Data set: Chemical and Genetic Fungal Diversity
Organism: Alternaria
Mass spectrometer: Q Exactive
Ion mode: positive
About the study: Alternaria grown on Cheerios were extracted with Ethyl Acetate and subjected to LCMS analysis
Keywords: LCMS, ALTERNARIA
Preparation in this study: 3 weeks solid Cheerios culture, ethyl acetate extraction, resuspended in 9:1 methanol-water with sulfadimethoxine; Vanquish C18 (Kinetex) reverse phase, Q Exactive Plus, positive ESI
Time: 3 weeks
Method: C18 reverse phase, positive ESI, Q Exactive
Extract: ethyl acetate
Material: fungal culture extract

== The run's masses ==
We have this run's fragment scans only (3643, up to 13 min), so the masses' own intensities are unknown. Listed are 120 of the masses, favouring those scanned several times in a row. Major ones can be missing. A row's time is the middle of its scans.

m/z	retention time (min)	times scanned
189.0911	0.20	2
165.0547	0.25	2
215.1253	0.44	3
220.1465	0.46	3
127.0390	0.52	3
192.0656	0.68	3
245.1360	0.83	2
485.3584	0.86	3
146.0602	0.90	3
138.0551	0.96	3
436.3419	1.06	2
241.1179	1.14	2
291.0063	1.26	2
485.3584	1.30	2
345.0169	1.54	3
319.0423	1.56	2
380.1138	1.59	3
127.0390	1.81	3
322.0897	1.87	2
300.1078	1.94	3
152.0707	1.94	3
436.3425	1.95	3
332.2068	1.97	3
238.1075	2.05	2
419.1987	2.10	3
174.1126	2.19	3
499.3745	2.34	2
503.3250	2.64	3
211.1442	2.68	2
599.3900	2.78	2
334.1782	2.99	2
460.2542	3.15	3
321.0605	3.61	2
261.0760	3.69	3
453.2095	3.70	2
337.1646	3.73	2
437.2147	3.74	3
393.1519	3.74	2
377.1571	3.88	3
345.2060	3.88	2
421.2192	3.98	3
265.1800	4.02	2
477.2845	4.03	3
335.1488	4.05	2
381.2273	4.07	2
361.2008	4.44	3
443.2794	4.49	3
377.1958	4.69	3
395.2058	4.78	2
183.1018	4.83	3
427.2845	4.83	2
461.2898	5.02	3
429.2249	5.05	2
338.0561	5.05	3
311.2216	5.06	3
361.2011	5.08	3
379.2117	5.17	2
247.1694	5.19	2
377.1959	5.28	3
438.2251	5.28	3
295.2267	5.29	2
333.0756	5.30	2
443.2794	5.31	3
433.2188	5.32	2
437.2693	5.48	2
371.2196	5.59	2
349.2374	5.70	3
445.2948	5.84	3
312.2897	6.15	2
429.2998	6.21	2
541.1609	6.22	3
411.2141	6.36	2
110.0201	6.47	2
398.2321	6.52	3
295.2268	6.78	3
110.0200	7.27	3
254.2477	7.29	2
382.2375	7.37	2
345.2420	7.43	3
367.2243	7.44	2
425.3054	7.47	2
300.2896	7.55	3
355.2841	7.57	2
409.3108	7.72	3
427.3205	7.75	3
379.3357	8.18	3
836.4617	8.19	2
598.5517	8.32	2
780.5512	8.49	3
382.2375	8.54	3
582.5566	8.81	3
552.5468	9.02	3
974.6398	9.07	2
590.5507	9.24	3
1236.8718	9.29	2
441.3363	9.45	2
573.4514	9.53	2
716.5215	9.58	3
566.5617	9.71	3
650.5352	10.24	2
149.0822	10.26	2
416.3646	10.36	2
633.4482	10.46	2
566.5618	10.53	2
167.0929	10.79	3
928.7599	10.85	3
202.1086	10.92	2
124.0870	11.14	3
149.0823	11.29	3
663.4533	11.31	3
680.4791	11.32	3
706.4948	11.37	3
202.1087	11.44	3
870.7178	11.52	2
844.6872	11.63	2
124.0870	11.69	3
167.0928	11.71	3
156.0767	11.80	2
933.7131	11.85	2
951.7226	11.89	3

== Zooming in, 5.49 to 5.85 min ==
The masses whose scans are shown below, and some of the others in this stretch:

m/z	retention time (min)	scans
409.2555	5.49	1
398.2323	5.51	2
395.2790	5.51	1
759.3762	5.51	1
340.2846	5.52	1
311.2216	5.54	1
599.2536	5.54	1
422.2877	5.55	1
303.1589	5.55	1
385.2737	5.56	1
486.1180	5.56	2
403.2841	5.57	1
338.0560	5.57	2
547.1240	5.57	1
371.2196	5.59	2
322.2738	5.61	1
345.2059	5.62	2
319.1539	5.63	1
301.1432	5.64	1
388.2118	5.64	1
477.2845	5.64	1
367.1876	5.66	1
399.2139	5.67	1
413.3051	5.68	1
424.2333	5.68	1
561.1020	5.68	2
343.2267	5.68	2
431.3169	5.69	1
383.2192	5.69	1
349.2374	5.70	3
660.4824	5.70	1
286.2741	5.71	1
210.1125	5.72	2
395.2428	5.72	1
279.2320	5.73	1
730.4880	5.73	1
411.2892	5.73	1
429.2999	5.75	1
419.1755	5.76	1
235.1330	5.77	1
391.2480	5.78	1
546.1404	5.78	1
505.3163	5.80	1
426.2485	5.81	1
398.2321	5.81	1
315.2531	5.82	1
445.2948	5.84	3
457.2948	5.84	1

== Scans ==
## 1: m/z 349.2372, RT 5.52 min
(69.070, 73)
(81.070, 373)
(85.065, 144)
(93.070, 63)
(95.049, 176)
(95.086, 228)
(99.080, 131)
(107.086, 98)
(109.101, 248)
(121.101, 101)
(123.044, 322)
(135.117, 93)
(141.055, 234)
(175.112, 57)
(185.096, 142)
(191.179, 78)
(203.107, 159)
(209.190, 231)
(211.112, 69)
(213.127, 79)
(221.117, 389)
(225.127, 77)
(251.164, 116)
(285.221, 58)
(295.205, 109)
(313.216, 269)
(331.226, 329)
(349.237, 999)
Composition C21H33O4+; not identified further. Class: Prenol lipids.
Peak assignments:
349.237 = precursor
331.226 = C21H31O3+
313.216 = C21H29O2+
295.205 = C21H27O+
285.221 = C20H29O+
251.164 = C15H23O3+
221.117 = C13H17O3+
209.190 = C14H25O+
203.107 = C13H15O2+
191.179 = C14H23+
185.096 = C13H13O+
175.112 = C12H15O+
141.055 = C7H9O3+
135.117 = C10H15+
123.044 = C7H7O2+
109.101 = C8H13+
107.086 = C8H11+
99.080 = C6H11O+
95.086 = C7H11+
95.049 = C6H7O+
93.070 = C7H9+
85.065 = C5H9O+
81.070 = C6H9+
69.070 = C5H9+

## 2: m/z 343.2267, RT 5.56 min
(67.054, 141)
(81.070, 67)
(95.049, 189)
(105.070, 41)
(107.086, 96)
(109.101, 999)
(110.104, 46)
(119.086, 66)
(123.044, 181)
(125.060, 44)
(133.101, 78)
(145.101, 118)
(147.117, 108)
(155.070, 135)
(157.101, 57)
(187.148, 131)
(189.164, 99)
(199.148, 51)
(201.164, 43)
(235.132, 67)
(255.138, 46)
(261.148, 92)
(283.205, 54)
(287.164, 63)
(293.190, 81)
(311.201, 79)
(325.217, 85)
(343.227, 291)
Composition C22H31O3+; not identified further. Class: Prenol lipids.
Peak assignments:
343.227 = precursor
325.217 = C22H29O2+
311.201 = C21H27O2+
293.190 = C21H25O+
287.164 = C18H23O3+
283.205 = C20H27O+
261.148 = C16H21O3+
255.138 = C17H19O2+
235.132 = C14H19O3+
201.164 = C15H21+
199.148 = C15H19+
189.164 = C14H21+
187.148 = C14H19+
157.101 = C12H13+
155.070 = C8H11O3+
147.117 = C11H15+
145.101 = C11H13+
133.101 = C10H13+
125.060 = C7H9O2+
123.044 = C7H7O2+
119.086 = C9H11+
109.101 = C8H13+
107.086 = C8H11+
105.070 = C8H9+
95.049 = C6H7O+
81.070 = C6H9+
67.054 = C5H7+

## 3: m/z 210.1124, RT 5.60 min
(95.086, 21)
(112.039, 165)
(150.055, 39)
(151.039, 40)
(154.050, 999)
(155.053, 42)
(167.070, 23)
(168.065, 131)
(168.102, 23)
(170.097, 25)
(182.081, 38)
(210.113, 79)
Composition C11H16NO3+; not identified further.
Peak assignments:
210.113 = precursor
168.065 = C8H10NO3+
154.050 = C7H8NO3+
151.039 = C8H7O3+
112.039 = C5H6NO2+

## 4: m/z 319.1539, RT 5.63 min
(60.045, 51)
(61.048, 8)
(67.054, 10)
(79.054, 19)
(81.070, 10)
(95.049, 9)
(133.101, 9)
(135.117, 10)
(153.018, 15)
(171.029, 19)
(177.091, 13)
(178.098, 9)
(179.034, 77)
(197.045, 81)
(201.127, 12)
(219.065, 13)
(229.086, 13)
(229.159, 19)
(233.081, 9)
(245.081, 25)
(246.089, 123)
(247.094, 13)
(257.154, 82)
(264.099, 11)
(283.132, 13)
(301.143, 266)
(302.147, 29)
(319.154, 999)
Composition C18H23O5+; not identified further.
Peak assignments:
319.154 = precursor
301.143 = C18H21O4+
283.132 = C18H19O3+
257.154 = C17H21O2+
246.089 = C14H14O4+•
245.081 = C14H13O4+
229.159 = C16H21O+
229.086 = C14H13O3+
219.065 = C12H11O4+
201.127 = C14H17O+
197.045 = C9H9O5+
179.034 = C9H7O4+
177.091 = C11H13O2+
171.029 = C7H7O5+
153.018 = C7H5O4+
79.054 = C6H7+

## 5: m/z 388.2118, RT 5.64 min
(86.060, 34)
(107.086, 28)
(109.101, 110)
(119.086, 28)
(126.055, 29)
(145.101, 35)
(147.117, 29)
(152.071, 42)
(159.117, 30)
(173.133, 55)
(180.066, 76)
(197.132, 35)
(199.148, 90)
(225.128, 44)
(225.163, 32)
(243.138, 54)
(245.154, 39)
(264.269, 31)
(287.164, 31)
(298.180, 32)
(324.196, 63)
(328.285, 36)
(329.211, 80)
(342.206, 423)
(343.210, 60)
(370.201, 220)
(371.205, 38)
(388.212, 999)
C22H30NO5+; most likely C22H29NO5 as [M+H]+. No structure assigned.
Peak assignments:
388.212 = precursor
370.201 = C22H28NO4+
342.206 = C21H28NO3+
329.211 = C21H29O3+
324.196 = C21H26NO2+
298.180 = C19H24NO2+
287.164 = C18H23O3+
245.154 = C16H21O2+
243.138 = C16H19O2+
225.163 = C17H21+
225.128 = C16H17O+
199.148 = C15H19+
197.132 = C15H17+
180.066 = C9H10NO3+
173.133 = C13H17+
159.117 = C12H15+
152.071 = C8H10NO2+
147.117 = C11H15+
145.101 = C11H13+
126.055 = C6H8NO2+
119.086 = C9H11+
109.101 = C8H13+
107.086 = C8H11+
86.060 = C4H8NO+

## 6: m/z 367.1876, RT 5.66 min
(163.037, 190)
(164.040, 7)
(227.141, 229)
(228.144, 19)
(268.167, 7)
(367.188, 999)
C21H28NaO4+; most likely C21H28O4 as [M+Na]+. No structure assigned.
Peak assignments:
367.188 = precursor
227.141 = C14H20NaO+
163.037 = C7H8NaO3+
Ranked candidates for C21H28O4 [M+Na]+:
16% CC1CC(=O)C2=C(O1)OC1(C)CCC3C(C)(C)C=CC(=O)C3(C)C1C2
9% CC1CC2=C(CC3C(C)(CCC4C(C)(C)C=CC(=O)C43C)O2)C(=O)O1
5% CC(C=O)=CCCC(C)C1=CCC2(C)OC3=C(CC12)C(=O)CCC3O
70% something else

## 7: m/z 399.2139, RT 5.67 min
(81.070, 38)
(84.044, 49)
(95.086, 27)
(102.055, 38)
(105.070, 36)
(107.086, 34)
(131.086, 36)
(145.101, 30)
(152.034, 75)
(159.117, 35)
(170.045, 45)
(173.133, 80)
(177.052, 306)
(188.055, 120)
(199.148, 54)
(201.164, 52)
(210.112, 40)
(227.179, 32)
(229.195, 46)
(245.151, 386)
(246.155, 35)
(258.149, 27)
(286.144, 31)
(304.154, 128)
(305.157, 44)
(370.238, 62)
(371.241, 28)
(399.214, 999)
C22H32NaO5+; most likely C22H32O5 as [M+Na]+. No structure assigned.
Peak assignments:
399.214 = precursor
245.151 = C14H22NaO2+
229.195 = C17H25+
227.179 = C17H23+
201.164 = C15H21+
199.148 = C15H19+
177.052 = C8H10NaO3+
173.133 = C13H17+
159.117 = C12H15+
145.101 = C11H13+
131.086 = C10H11+
107.086 = C8H11+
105.070 = C8H9+
95.086 = C7H11+
81.070 = C6H9+

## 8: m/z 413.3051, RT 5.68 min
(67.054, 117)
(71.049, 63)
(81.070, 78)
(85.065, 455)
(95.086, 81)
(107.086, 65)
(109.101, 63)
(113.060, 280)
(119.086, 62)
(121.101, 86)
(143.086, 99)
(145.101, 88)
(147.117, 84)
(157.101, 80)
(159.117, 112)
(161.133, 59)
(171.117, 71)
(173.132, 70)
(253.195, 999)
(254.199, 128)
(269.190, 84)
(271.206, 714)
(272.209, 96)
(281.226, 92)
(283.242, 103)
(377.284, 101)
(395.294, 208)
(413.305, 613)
Composition C27H41O3+; not identified further. Class: Steroids and steroid derivatives.
Peak assignments:
413.305 = precursor
395.294 = C27H39O2+
377.284 = C27H37O+
283.242 = C21H31+
281.226 = C21H29+
271.206 = C19H27O+
269.190 = C19H25O+
253.195 = C19H25+
173.132 = C13H17+
171.117 = C13H15+
161.133 = C12H17+
159.117 = C12H15+
157.101 = C12H13+
147.117 = C11H15+
145.101 = C11H13+
143.086 = C11H11+
119.086 = C9H11+
113.060 = C6H9O2+
109.101 = C8H13+
107.086 = C8H11+
95.086 = C7H11+
85.065 = C5H9O+
81.070 = C6H9+
71.049 = C4H7O+
67.054 = C5H7+

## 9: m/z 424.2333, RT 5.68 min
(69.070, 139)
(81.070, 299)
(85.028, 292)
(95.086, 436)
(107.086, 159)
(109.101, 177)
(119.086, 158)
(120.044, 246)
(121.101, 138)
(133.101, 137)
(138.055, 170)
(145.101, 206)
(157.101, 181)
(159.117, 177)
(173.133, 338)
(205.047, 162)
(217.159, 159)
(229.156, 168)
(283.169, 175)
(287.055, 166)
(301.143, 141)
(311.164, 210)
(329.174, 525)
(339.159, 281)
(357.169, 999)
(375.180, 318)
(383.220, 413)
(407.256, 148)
Composition C22H34NO7+; not identified further.
Peak assignments:
375.180 = C21H27O6+
357.169 = C21H25O5+
339.159 = C21H23O4+
329.174 = C20H25O4+
311.164 = C20H23O3+
283.169 = C19H23O2+
217.159 = C15H21O+
173.133 = C13H17+
159.117 = C12H15+
157.101 = C12H13+
145.101 = C11H13+
133.101 = C10H13+
119.086 = C9H11+
109.101 = C8H13+
107.086 = C8H11+
95.086 = C7H11+
85.028 = C4H5O2+
81.070 = C6H9+
69.070 = C5H9+

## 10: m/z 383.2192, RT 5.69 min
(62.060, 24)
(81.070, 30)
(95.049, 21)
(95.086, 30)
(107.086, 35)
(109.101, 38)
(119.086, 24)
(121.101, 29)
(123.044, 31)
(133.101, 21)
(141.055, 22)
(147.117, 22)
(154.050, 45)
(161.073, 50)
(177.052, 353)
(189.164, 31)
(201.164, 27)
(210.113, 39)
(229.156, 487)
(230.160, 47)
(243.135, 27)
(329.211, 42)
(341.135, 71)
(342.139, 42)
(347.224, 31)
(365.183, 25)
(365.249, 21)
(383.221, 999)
C22H32NaO4+; most likely C22H32O4 as [M+Na]+. No structure assigned.
Peak assignments:
383.221 = precursor
329.211 = C21H29O3+
243.135 = C14H20NaO2+
229.156 = C14H22NaO+
201.164 = C15H21+
189.164 = C14H21+
177.052 = C8H10NaO3+
147.117 = C11H15+
141.055 = C7H9O3+
133.101 = C10H13+
123.044 = C7H7O2+
119.086 = C9H11+
109.101 = C8H13+
107.086 = C8H11+
95.086 = C7H11+
95.049 = C6H7O+
81.070 = C6H9+

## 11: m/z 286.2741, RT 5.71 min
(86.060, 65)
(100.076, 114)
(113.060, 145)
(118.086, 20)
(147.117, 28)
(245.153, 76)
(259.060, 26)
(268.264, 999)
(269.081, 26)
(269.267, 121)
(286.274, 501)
C17H36NO2+; most likely C17H35NO2 as [M+H]+. No structure assigned.
Peak assignments:
286.274 = precursor
268.264 = C17H34NO+
113.060 = C6H9O2+
100.076 = C5H10NO+
86.060 = C4H8NO+

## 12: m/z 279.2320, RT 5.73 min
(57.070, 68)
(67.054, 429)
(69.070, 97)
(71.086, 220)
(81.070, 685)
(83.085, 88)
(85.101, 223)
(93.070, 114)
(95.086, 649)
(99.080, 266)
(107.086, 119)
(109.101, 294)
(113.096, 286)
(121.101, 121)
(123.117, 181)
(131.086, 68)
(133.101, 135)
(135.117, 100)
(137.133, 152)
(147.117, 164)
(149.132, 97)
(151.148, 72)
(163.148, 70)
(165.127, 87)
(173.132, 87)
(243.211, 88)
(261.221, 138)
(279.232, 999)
Composition C18H31O2+; not identified further. Class: Fatty Acyls.
Peak assignments:
279.232 = precursor
261.221 = C18H29O+
243.211 = C18H27+
165.127 = C11H17O+
163.148 = C12H19+
151.148 = C11H19+
149.132 = C11H17+
147.117 = C11H15+
137.133 = C10H17+
135.117 = C10H15+
133.101 = C10H13+
131.086 = C10H11+
123.117 = C9H15+
113.096 = C7H13O+
109.101 = C8H13+
107.086 = C8H11+
99.080 = C6H11O+
95.086 = C7H11+
93.070 = C7H9+
85.101 = C6H13+
83.085 = C6H11+
81.070 = C6H9+
71.086 = C5H11+
69.070 = C5H9+
67.054 = C5H7+
57.070 = C4H9+

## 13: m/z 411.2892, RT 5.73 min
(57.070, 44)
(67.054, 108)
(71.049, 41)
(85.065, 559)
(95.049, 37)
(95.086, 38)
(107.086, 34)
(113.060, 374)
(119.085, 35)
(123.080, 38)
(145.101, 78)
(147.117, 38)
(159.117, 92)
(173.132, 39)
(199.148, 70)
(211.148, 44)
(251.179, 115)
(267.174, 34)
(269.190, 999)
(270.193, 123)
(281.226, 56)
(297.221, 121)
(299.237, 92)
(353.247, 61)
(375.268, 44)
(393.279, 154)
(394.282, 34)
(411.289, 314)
Composition C27H39O3+; not identified further. Class: Steroids and steroid derivatives.
Peak assignments:
411.289 = precursor
393.279 = C27H37O2+
375.268 = C27H35O+
353.247 = C24H33O2+
299.237 = C21H31O+
297.221 = C21H29O+
281.226 = C21H29+
269.190 = C19H25O+
251.179 = C19H23+
211.148 = C16H19+
199.148 = C15H19+
159.117 = C12H15+
145.101 = C11H13+
113.060 = C6H9O2+
85.065 = C5H9O+
71.049 = C4H7O+
67.054 = C5H7+
57.070 = C4H9+

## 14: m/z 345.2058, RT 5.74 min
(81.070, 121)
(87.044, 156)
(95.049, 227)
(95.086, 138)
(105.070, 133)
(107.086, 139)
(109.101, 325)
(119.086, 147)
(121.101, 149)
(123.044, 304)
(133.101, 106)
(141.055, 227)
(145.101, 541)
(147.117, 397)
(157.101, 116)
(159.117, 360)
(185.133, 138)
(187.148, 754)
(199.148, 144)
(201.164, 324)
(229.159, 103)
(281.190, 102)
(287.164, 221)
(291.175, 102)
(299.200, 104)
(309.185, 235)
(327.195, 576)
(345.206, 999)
Comes out with scan 6, and the two masses fit one molecule, C21H28O4, as [M+Na]+ there and [M+H]+ here. The ion is then C21H29O4+.
Peak assignments:
345.206 = precursor
327.195 = C21H27O3+
309.185 = C21H25O2+
299.200 = C20H27O2+
291.175 = C21H23O+
287.164 = C18H23O3+
281.190 = C20H25O+
229.159 = C16H21O+
201.164 = C15H21+
199.148 = C15H19+
187.148 = C14H19+
185.133 = C14H17+
159.117 = C12H15+
157.101 = C12H13+
147.117 = C11H15+
145.101 = C11H13+
141.055 = C7H9O3+
133.101 = C10H13+
123.044 = C7H7O2+
119.086 = C9H11+
109.101 = C8H13+
107.086 = C8H11+
105.070 = C8H9+
95.086 = C7H11+
95.049 = C6H7O+
87.044 = C4H7O2+
81.070 = C6H9+

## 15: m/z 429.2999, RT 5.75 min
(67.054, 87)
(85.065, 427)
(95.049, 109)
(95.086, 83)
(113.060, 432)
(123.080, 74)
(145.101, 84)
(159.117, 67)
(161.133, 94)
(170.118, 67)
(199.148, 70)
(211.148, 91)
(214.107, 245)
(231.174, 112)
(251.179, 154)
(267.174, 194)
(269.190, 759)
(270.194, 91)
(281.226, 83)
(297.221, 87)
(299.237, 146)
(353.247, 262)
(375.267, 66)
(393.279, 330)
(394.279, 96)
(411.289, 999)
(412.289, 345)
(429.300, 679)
Composition C27H41O4+; not identified further. Class: Steroids and steroid derivatives.
Peak assignments:
429.300 = precursor
411.289 = C27H39O3+
393.279 = C27H37O2+
375.267 = C27H35O+
353.247 = C24H33O2+
299.237 = C21H31O+
297.221 = C21H29O+
281.226 = C21H29+
269.190 = C19H25O+
267.174 = C19H23O+
251.179 = C19H23+
231.174 = C16H23O+
211.148 = C16H19+
199.148 = C15H19+
161.133 = C12H17+
159.117 = C12H15+
145.101 = C11H13+
123.080 = C8H11O+
113.060 = C6H9O2+
95.086 = C7H11+
95.049 = C6H7O+
85.065 = C5H9O+
67.054 = C5H7+

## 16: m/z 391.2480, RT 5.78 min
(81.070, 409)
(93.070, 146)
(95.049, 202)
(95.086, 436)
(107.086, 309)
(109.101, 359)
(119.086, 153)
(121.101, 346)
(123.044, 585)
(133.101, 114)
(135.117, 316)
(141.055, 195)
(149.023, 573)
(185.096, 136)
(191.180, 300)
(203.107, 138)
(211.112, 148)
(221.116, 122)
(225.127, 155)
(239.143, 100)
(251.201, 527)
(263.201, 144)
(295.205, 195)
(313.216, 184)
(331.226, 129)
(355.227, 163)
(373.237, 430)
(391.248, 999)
Composition C23H35O5+; not identified further. Class: Prenol lipids.
Peak assignments:
391.248 = precursor
373.237 = C23H33O4+
355.227 = C23H31O3+
331.226 = C21H31O3+
313.216 = C21H29O2+
295.205 = C21H27O+
263.201 = C17H27O2+
251.201 = C16H27O2+
221.116 = C13H17O3+
211.112 = C15H15O+
203.107 = C13H15O2+
191.180 = C14H23+
185.096 = C13H13O+
149.023 = C8H5O3+
141.055 = C7H9O3+
135.117 = C10H15+
133.101 = C10H13+
123.044 = C7H7O2+
119.086 = C9H11+
109.101 = C8H13+
107.086 = C8H11+
95.086 = C7H11+
95.049 = C6H7O+
93.070 = C7H9+
81.070 = C6H9+

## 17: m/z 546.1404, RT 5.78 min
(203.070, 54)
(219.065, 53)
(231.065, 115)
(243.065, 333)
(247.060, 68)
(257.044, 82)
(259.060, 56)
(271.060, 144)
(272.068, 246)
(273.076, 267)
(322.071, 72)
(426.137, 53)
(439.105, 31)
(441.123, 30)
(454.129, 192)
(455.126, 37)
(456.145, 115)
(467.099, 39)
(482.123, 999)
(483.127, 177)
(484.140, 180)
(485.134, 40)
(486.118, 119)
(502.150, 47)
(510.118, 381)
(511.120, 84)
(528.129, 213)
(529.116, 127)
C29H24NO10+; most likely C29H23NO10 as [M+H]+. No structure assigned.
Peak assignments:
528.129 = C29H22NO9+
510.118 = C29H20NO8+
502.150 = C28H24NO8+
486.118 = C27H20NO8+
484.140 = C28H22NO7+
482.123 = C28H20NO7+
456.145 = C27H22NO6+
454.129 = C27H20NO6+
322.071 = C18H12NO5+
273.076 = C15H13O5+
272.068 = C15H12O5+•
271.060 = C15H11O5+
259.060 = C14H11O5+
257.044 = C14H9O5+
247.060 = C13H11O5+
243.065 = C14H11O4+
231.065 = C13H11O4+
219.065 = C12H11O4+
203.070 = C12H11O3+

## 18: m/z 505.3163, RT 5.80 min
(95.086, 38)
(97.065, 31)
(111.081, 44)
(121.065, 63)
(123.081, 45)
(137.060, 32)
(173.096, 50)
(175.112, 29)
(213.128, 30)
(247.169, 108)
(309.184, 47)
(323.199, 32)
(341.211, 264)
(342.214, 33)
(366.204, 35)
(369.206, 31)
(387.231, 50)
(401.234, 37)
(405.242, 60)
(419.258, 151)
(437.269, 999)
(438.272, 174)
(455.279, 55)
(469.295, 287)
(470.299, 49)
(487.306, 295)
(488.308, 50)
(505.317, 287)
C29H45O7+; most likely C29H44O7 as [M+H]+. No structure assigned.
Peak assignments:
505.317 = precursor
487.306 = C29H43O6+
469.295 = C29H41O5+
455.279 = C28H39O5+
437.269 = C28H37O4+
419.258 = C28H35O3+
405.242 = C27H33O3+
387.231 = C27H31O2+
341.211 = C22H29O3+
247.169 = C16H23O2+
173.096 = C12H13O+
123.081 = C8H11O+
121.065 = C8H9O+
111.081 = C7H11O+

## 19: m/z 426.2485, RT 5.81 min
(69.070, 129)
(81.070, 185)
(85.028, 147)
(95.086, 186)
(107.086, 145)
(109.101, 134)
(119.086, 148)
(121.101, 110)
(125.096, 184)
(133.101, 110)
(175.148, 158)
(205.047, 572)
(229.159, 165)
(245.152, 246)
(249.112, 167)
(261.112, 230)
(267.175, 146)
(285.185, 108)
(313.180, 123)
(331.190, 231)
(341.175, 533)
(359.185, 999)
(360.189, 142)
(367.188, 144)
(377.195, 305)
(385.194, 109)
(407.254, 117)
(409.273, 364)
C22H36NO7+; most likely C22H32O7 as [M+NH4]+. No structure assigned.
Peak assignments:
377.195 = C21H29O6+
359.185 = C21H27O5+
341.175 = C21H25O4+
331.190 = C20H27O4+
313.180 = C20H25O3+
285.185 = C19H25O2+
267.175 = C19H23O+
249.112 = C14H17O4+
229.159 = C16H21O+
175.148 = C13H19+
133.101 = C10H13+
125.096 = C8H13O+
119.086 = C9H11+
109.101 = C8H13+
107.086 = C8H11+
95.086 = C7H11+
85.028 = C4H5O2+
81.070 = C6H9+
69.070 = C5H9+

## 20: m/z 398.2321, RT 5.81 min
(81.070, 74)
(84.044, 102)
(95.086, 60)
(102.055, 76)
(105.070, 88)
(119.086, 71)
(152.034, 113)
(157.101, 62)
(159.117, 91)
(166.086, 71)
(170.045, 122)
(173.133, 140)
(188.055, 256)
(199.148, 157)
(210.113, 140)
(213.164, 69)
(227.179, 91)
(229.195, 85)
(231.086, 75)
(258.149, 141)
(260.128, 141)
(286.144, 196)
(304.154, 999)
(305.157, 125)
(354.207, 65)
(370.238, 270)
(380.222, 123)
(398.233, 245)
Tentative composition C24H32NO4+.
Peak assignments:
398.233 = precursor
380.222 = C24H30NO3+
370.238 = C23H32NO3+
354.207 = C22H28NO3+
304.154 = C17H22NO4+
286.144 = C17H20NO3+
260.128 = C15H18NO3+
258.149 = C16H20NO2+
229.195 = C17H25+
227.179 = C17H23+
213.164 = C16H21+
210.113 = C11H16NO3+
199.148 = C15H19+
173.133 = C13H17+
170.045 = C7H8NO4+
166.086 = C9H12NO2+
159.117 = C12H15+
157.101 = C12H13+
152.034 = C7H6NO3+
119.086 = C9H11+
105.070 = C8H9+
102.055 = C4H8NO2+
95.086 = C7H11+
84.044 = C4H6NO+
81.070 = C6H9+
Ranked candidates for C24H31NO4 [M+H]+:
14% Altercrasin E, CC=CC1C=C2C=CC3CC(C)CCC3C2(C)C(=O)C12C(=O)NC(C(C)O)C2=O
7% CC=CC=CC1C=CC2CC(C)C=CC2C1(C)C(O)=C1C(=O)NC(C(C)O)C1=O (in silico)
79% something else

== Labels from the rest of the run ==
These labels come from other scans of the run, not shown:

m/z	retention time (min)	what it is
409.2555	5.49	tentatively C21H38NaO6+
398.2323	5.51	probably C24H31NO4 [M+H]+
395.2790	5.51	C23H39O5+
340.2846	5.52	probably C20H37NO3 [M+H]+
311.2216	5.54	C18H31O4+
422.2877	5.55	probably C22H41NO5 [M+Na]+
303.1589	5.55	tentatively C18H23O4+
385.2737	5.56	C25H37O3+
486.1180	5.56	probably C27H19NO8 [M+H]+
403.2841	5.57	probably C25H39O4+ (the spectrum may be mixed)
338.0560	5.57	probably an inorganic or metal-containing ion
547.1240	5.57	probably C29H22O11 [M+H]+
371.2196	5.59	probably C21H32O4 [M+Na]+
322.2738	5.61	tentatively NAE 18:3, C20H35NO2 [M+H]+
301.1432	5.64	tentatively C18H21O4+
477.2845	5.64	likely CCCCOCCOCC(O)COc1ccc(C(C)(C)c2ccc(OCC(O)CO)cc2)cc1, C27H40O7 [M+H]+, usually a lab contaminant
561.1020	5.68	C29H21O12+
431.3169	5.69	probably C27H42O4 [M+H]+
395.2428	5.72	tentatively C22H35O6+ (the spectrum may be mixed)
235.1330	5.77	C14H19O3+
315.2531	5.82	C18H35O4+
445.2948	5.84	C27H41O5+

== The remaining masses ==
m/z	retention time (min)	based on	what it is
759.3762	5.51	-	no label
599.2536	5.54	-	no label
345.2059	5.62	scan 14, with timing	probably [M+H]+ of the molecule that gives 367.1876 (C21H28O4)
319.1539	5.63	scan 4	C18H23O5+
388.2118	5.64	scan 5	probably C22H29NO5 [M+H]+
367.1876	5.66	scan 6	probably C21H28O4 [M+Na]+
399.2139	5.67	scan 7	probably C22H32O5 [M+Na]+
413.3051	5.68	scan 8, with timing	probably [M+H-H2O]+ of the molecule that gives 431.3169 (C27H42O4)
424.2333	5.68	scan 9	C22H34NO7+
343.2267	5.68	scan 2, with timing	probably [M+H-H2O]+ of the molecule that gives 383.2192 (C22H32O4)
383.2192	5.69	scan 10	probably C22H32O4 [M+Na]+
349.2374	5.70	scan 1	C21H33O4+
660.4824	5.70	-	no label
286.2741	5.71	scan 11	probably C17H35NO2 [M+H]+
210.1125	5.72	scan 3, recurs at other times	C11H16NO3+ (perhaps background, or a peak's tail)
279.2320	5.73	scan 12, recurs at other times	C18H31O2+ (perhaps background, or a peak's tail)
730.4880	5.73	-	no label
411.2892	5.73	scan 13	C27H39O3+
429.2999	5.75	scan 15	C27H41O4+
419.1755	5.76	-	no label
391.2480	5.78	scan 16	C23H35O5+
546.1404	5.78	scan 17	probably C29H23NO10 [M+H]+
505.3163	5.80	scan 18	probably C29H44O7 [M+H]+
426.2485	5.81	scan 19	probably C22H32O7 [M+NH4]+
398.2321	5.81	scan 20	tentatively C24H32NO4+
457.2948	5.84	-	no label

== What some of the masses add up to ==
- At 5.66 min, 2 masses probably come from one molecule, C21H28O4: 367.1876 [M+Na]+ and 345.2059 [M+H]+.
- At 5.69 min, 2 masses probably come from one molecule, C27H42O4: 431.3169 [M+H]+ and 413.3051 [M+H-H2O]+.
- At 5.69 min, 2 masses probably come from one molecule, C22H32O4: 383.2192 [M+Na]+ and 343.2267 [M+H-H2O]+.